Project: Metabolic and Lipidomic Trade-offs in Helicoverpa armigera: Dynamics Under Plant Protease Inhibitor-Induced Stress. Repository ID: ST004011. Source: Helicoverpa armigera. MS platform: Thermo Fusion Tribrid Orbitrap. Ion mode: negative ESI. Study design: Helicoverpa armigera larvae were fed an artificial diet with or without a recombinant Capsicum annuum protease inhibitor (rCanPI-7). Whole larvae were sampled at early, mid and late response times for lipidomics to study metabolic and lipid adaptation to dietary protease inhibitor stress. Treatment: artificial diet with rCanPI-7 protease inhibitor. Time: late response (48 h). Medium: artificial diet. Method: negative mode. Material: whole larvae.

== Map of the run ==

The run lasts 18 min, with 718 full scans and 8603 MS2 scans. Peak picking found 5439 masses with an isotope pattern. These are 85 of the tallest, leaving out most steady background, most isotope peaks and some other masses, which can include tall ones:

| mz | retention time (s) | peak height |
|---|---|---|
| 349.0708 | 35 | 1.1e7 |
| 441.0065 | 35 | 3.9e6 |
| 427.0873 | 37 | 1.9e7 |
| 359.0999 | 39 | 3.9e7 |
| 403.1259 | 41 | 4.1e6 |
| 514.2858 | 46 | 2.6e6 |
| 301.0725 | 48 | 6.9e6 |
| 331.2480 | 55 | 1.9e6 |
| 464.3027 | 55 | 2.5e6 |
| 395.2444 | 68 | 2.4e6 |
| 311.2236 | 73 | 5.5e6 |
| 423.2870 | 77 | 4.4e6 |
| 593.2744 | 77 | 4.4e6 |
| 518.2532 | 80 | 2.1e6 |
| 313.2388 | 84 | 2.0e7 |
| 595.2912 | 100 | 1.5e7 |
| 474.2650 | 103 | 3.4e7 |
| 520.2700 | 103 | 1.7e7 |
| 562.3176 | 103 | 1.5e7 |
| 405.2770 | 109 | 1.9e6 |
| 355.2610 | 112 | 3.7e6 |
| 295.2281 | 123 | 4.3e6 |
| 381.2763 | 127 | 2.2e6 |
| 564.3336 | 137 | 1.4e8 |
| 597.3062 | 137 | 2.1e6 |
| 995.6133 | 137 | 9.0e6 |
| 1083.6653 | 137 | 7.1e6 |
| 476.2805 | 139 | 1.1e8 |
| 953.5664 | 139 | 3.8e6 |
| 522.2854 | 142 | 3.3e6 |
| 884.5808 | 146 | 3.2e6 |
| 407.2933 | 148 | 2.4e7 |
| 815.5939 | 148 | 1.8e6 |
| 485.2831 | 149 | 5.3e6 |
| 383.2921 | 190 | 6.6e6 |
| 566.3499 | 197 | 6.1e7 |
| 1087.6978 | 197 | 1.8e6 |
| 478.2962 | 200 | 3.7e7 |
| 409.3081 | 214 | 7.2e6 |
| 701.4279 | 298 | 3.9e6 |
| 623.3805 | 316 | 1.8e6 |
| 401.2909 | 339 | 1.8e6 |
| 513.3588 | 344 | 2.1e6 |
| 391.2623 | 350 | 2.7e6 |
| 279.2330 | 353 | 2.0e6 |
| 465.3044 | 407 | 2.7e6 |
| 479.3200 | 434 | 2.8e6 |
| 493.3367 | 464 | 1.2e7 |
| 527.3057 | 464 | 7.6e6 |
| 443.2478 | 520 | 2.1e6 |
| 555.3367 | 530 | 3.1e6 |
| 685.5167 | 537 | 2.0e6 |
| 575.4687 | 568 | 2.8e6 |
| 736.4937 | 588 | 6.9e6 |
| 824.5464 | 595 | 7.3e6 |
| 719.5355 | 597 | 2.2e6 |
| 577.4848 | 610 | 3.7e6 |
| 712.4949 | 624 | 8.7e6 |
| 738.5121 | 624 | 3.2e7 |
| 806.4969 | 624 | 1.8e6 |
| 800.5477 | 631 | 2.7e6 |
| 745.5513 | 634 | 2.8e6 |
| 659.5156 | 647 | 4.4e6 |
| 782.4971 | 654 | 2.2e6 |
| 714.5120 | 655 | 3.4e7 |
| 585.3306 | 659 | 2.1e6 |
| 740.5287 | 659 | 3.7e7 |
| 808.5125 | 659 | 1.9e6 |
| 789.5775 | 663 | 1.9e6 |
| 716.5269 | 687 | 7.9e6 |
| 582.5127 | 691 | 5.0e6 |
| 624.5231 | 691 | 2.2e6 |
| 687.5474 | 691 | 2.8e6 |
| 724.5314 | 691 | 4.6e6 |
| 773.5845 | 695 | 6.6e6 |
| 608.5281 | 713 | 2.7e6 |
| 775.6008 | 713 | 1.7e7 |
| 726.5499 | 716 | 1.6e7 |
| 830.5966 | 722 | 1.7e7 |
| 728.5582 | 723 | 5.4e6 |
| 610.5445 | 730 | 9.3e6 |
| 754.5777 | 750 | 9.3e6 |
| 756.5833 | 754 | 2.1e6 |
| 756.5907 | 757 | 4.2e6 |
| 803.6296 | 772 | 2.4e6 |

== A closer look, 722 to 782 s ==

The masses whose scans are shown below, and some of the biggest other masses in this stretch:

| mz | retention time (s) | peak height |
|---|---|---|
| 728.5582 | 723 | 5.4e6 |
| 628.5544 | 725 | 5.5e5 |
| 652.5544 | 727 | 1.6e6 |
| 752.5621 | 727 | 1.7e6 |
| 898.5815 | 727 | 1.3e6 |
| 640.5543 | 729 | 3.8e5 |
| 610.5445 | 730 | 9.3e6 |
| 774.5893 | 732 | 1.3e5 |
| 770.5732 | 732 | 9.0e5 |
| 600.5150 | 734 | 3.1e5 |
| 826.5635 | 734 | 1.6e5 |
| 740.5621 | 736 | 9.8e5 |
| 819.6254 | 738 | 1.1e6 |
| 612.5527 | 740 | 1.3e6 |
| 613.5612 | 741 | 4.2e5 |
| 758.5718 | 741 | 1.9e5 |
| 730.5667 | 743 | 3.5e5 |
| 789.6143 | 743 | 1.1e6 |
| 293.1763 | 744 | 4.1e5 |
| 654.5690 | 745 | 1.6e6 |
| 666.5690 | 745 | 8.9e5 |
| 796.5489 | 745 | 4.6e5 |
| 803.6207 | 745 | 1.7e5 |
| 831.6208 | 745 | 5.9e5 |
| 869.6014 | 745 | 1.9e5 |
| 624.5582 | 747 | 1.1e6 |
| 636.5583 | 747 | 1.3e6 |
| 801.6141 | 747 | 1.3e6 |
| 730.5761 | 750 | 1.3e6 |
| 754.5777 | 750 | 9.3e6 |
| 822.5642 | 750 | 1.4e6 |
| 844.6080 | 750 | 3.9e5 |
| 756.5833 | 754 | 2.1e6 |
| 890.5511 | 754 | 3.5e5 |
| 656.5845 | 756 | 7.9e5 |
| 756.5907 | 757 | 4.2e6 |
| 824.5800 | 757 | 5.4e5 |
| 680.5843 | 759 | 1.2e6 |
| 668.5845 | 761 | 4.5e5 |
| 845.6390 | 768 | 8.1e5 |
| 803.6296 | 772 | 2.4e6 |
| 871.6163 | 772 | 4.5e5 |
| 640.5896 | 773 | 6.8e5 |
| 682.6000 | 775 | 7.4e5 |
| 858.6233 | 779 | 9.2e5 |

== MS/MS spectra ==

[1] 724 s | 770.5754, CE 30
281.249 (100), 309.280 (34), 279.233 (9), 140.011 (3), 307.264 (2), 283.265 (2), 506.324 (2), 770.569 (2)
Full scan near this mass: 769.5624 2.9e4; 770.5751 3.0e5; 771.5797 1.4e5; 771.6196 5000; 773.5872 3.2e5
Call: The fragments point to phosphatidylethanolamine: PE 18:1_20:1, C43H82NO8P, [M-H]-. Chain lengths come from the fragments; sn-positions and double-bond positions are open.
Annotated peaks: 279.233 C18H31O2-; 281.249 C18H33O2-; 309.280 C20H37O2-; 770.569 precursor

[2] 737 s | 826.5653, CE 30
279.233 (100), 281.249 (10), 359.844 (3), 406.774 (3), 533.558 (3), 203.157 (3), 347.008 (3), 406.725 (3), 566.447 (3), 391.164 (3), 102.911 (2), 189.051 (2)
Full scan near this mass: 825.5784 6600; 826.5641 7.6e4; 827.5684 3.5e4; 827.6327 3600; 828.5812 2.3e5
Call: Tentatively the lipid PC 36:4 (C44H80NO8P, [M+HCOO]-). (p = 0.60).
Annotated peaks: 279.233 C18H31O2-; 281.249 C18H33O2-

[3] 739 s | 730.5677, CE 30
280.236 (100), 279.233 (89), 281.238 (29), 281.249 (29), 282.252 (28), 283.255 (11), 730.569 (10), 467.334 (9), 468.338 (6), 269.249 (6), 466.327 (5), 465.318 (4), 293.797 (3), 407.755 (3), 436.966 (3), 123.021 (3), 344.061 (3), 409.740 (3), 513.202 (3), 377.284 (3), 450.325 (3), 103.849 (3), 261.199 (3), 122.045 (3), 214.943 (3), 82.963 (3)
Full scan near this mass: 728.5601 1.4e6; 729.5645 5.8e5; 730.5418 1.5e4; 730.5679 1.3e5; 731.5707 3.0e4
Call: Best ion formula, uncertain: C41H79NO7P-. The selected precursor is its M+2 isotope peak.

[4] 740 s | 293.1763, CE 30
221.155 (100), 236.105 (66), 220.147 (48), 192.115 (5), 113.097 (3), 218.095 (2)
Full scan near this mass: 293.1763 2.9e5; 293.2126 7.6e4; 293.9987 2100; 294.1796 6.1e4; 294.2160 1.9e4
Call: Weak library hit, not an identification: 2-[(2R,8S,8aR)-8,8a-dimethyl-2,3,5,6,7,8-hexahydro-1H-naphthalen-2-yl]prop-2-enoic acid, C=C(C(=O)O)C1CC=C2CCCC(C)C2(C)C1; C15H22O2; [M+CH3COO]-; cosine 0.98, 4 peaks. Ranked ion formulas (unconfirmed): C17H25O4-, score 0.88.

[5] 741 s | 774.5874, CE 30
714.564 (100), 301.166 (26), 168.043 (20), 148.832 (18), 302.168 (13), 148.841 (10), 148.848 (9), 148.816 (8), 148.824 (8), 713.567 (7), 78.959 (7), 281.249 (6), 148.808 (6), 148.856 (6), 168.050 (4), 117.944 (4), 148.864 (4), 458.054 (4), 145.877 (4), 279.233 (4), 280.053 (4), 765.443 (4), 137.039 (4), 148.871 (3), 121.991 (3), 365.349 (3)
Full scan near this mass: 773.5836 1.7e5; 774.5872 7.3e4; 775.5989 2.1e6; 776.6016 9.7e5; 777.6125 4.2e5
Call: Tentatively the lipid SM 36:2;O2 (C41H81N2O6P, [M+HCOO]-). The selected precursor is its M+1 isotope peak. (p = 0.90)

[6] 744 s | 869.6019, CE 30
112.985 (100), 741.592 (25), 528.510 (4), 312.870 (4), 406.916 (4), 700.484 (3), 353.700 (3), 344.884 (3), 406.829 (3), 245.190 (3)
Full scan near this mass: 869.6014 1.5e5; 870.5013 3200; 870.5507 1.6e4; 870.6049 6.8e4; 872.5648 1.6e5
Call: Composition C45H87N2NaO10P-; not identified further. This ion alone may not settle the call. (p = 0.91).
Annotated peaks: 112.985 C2H2NaO4-; 528.510 C34H67NNaO-

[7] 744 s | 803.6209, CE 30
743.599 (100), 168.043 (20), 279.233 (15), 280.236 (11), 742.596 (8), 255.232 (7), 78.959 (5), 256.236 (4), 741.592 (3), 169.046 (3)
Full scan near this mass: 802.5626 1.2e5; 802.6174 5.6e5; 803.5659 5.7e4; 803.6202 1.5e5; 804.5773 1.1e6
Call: Likely the lipid SM 38:2;O2 (C43H85N2O6P, [M+HCOO]-). The selected precursor is its M+2 isotope peak. (p = 0.79)

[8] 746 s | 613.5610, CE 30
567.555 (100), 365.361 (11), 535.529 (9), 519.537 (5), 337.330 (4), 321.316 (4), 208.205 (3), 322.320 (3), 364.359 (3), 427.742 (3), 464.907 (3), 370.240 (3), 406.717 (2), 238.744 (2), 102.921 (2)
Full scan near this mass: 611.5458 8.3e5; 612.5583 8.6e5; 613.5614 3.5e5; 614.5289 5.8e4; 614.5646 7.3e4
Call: Likely inorganic or metal-containing ion. (p = 0.80)

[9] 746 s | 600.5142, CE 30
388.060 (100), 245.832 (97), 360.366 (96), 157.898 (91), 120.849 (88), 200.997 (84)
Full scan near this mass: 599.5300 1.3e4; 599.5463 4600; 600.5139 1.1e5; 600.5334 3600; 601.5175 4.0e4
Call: Likely inorganic or metal-containing ion. This scan alone may not settle the call. (p = 0.78)

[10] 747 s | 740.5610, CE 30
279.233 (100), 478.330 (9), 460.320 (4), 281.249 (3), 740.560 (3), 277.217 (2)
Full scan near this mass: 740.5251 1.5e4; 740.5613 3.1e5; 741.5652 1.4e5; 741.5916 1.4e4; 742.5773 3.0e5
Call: Best ion formula, uncertain: C42H79NO7P-.
Annotated peaks: 279.233 C18H31O2-; 478.330 C24H49NO6P-; 740.560 precursor

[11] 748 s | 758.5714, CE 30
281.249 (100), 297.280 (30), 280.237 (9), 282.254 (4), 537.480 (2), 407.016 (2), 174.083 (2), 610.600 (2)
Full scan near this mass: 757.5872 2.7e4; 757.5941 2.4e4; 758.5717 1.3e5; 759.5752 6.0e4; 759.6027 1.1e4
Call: C42H81NO8P-; most likely C42H82NO8P as [M-H]-. No structure assigned. (p = 0.98). Likely class: Glycerophospholipids.
Annotated peaks: 281.249 C18H33O2-; 297.280 C19H37O2-

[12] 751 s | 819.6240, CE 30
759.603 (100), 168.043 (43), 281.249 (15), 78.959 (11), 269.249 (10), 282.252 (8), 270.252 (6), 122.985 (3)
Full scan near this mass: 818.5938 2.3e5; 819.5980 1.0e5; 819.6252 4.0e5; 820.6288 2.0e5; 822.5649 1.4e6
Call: Tentatively the lipid SM 38:1;O3 (C43H87N2O7P, [M+HCOO]-). (p = 0.61).
Annotated peaks: 78.959 O3P-; 168.043 C4H11NO4P-; 269.249 C17H33O2-; 281.249 C18H33O2-; 759.603 C42H84N2O7P- (C2H4O2 lost)

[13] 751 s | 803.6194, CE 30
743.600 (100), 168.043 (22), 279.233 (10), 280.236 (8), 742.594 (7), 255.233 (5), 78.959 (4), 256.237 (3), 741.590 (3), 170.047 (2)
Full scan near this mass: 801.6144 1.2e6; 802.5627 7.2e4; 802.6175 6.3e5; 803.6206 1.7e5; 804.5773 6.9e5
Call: Likely the lipid SM 38:2;O2 (C43H85N2O6P, [M+HCOO]-). The selected precursor is its M+2 isotope peak. (p = 0.75)

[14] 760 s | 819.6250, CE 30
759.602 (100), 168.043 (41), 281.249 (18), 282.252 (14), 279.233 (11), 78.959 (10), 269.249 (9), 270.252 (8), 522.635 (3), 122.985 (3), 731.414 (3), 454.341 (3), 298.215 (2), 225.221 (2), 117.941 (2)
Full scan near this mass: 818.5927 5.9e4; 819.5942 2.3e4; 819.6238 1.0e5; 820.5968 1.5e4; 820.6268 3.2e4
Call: Tentatively the lipid SM 38:1;O3 (C43H87N2O7P, [M+HCOO]-). (p = 0.61).
Annotated peaks: 78.959 O3P-; 168.043 C4H11NO4P-; 269.249 C17H33O2-; 279.233 C18H31O2-; 281.249 C18H33O2-; 759.602 C42H84N2O7P- (C2H4O2 lost)

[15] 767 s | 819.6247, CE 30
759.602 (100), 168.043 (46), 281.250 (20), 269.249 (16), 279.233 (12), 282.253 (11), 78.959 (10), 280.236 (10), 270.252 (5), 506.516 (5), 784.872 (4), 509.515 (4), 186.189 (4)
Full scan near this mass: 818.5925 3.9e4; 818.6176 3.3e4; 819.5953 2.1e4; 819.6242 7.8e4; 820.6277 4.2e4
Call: Tentatively the lipid SM 38:1;O3 (C43H87N2O7P, [M+HCOO]-). (p = 0.61).
Annotated peaks: 78.959 O3P-; 168.043 C4H11NO4P-; 269.249 C17H33O2-; 279.233 C18H31O2-; 281.250 C18H33O2-; 759.602 C42H84N2O7P- (C2H4O2 lost)

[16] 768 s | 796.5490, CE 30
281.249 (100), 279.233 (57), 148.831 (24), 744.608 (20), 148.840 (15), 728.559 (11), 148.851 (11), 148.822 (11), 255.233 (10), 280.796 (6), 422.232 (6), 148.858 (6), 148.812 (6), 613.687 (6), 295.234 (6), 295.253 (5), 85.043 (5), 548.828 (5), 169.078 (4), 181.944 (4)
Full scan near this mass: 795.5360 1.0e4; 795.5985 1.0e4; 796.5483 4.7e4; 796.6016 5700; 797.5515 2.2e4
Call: Best ion formula, uncertain: C42H80NNaO9P-. This ion alone may not settle the call. (p = 0.53).
Annotated peaks: 255.233 C16H31O2-; 279.233 C18H31O2-; 281.249 C18H33O2-

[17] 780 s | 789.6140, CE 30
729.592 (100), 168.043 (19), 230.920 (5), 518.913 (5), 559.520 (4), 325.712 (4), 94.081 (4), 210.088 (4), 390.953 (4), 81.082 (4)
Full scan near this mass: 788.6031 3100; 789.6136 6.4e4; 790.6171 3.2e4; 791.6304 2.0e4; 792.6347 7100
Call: SM 37:1;O2, C42H85N2O6P, [M+HCOO]-; sphingomyelin by its class-specific fragments.
Annotated peaks: 168.043 C4H11NO4P-; 729.592 C41H82N2O6P- (C2H4O2 lost)

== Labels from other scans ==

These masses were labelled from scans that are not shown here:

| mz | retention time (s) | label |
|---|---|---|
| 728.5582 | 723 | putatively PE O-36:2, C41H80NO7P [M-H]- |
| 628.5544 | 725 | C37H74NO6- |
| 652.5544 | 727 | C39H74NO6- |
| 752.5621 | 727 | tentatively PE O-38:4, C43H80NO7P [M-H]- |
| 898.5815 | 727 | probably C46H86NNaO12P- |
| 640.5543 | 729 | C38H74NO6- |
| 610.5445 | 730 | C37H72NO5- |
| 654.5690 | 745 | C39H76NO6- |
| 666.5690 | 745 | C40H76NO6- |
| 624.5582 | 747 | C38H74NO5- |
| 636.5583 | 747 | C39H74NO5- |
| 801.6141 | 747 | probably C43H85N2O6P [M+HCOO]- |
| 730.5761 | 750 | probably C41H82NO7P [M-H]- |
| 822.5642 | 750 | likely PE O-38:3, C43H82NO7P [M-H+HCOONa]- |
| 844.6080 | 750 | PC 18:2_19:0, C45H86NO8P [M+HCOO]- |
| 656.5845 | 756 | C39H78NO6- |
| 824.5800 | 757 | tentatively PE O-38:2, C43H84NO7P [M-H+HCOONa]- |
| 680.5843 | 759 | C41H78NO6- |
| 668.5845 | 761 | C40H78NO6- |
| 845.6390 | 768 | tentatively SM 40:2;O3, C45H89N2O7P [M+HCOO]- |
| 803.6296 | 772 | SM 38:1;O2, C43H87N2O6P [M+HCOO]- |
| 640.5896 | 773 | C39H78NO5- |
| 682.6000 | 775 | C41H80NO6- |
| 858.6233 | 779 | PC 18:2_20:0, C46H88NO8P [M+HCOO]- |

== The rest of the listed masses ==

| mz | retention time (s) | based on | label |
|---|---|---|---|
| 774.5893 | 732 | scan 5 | perhaps an isotope peak of C42H82N2O8P- |
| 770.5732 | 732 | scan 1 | PE 18:1_20:1, C43H82NO8P [M-H]- |
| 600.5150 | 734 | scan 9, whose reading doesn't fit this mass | unknown |
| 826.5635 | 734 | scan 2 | tentatively PC 36:4, C44H80NO8P [M+HCOO]- |
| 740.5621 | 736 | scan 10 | tentatively C42H79NO7P- |
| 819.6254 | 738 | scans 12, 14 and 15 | tentatively SM 38:1;O3, C43H87N2O7P [M+HCOO]- |
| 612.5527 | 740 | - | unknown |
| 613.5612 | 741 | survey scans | probably an isotope peak of 612.5527 |
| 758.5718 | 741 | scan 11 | probably C42H82NO8P [M-H]- |
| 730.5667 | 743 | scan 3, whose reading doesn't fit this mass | unknown |
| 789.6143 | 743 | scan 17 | SM 37:1;O2, C42H85N2O6P [M+HCOO]- |
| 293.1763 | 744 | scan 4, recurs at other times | unknown (perhaps background, or a peak's tail) |
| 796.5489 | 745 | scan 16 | tentatively C42H80NNaO9P- |
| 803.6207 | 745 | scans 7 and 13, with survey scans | probably an isotope peak of 801.6141 |
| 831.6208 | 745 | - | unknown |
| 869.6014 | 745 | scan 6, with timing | probably [M+HCOO+HCOONa]- of the molecule that gives 801.6141 (C43H85N2O6P) |
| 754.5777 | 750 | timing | probably [M-H]- of the molecule that gives 822.5642 (likely PE O-38:3) |
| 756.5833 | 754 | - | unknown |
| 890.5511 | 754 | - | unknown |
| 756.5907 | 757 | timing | probably [M-H]- of the molecule that gives 824.5800 (tentatively PE O-38:2) |
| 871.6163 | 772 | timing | probably [M+HCOO+HCOONa]- of the molecule that gives 803.6296 (SM 38:1;O2) |

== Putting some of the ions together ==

- At 747 s, 2 masses probably come from one molecule, C43H85N2O6P: 801.6141 [M+HCOO]- and 869.6014 [M+HCOO+HCOONa]-.
- At 750 s, 2 masses probably come from one molecule, likely PE O-38:3 (C43H82NO7P): 822.5642 [M-H+HCOONa]- and 754.5777 [M-H]-.
- At 757 s, 2 masses probably come from one molecule, tentatively PE O-38:2 (C43H84NO7P): 824.5800 [M-H+HCOONa]- and 756.5907 [M-H]-.
- At 772 s, 2 masses probably come from one molecule, SM 38:1;O2 (C43H87N2O6P): 803.6296 [M+HCOO]- and 871.6163 [M+HCOO+HCOONa]-.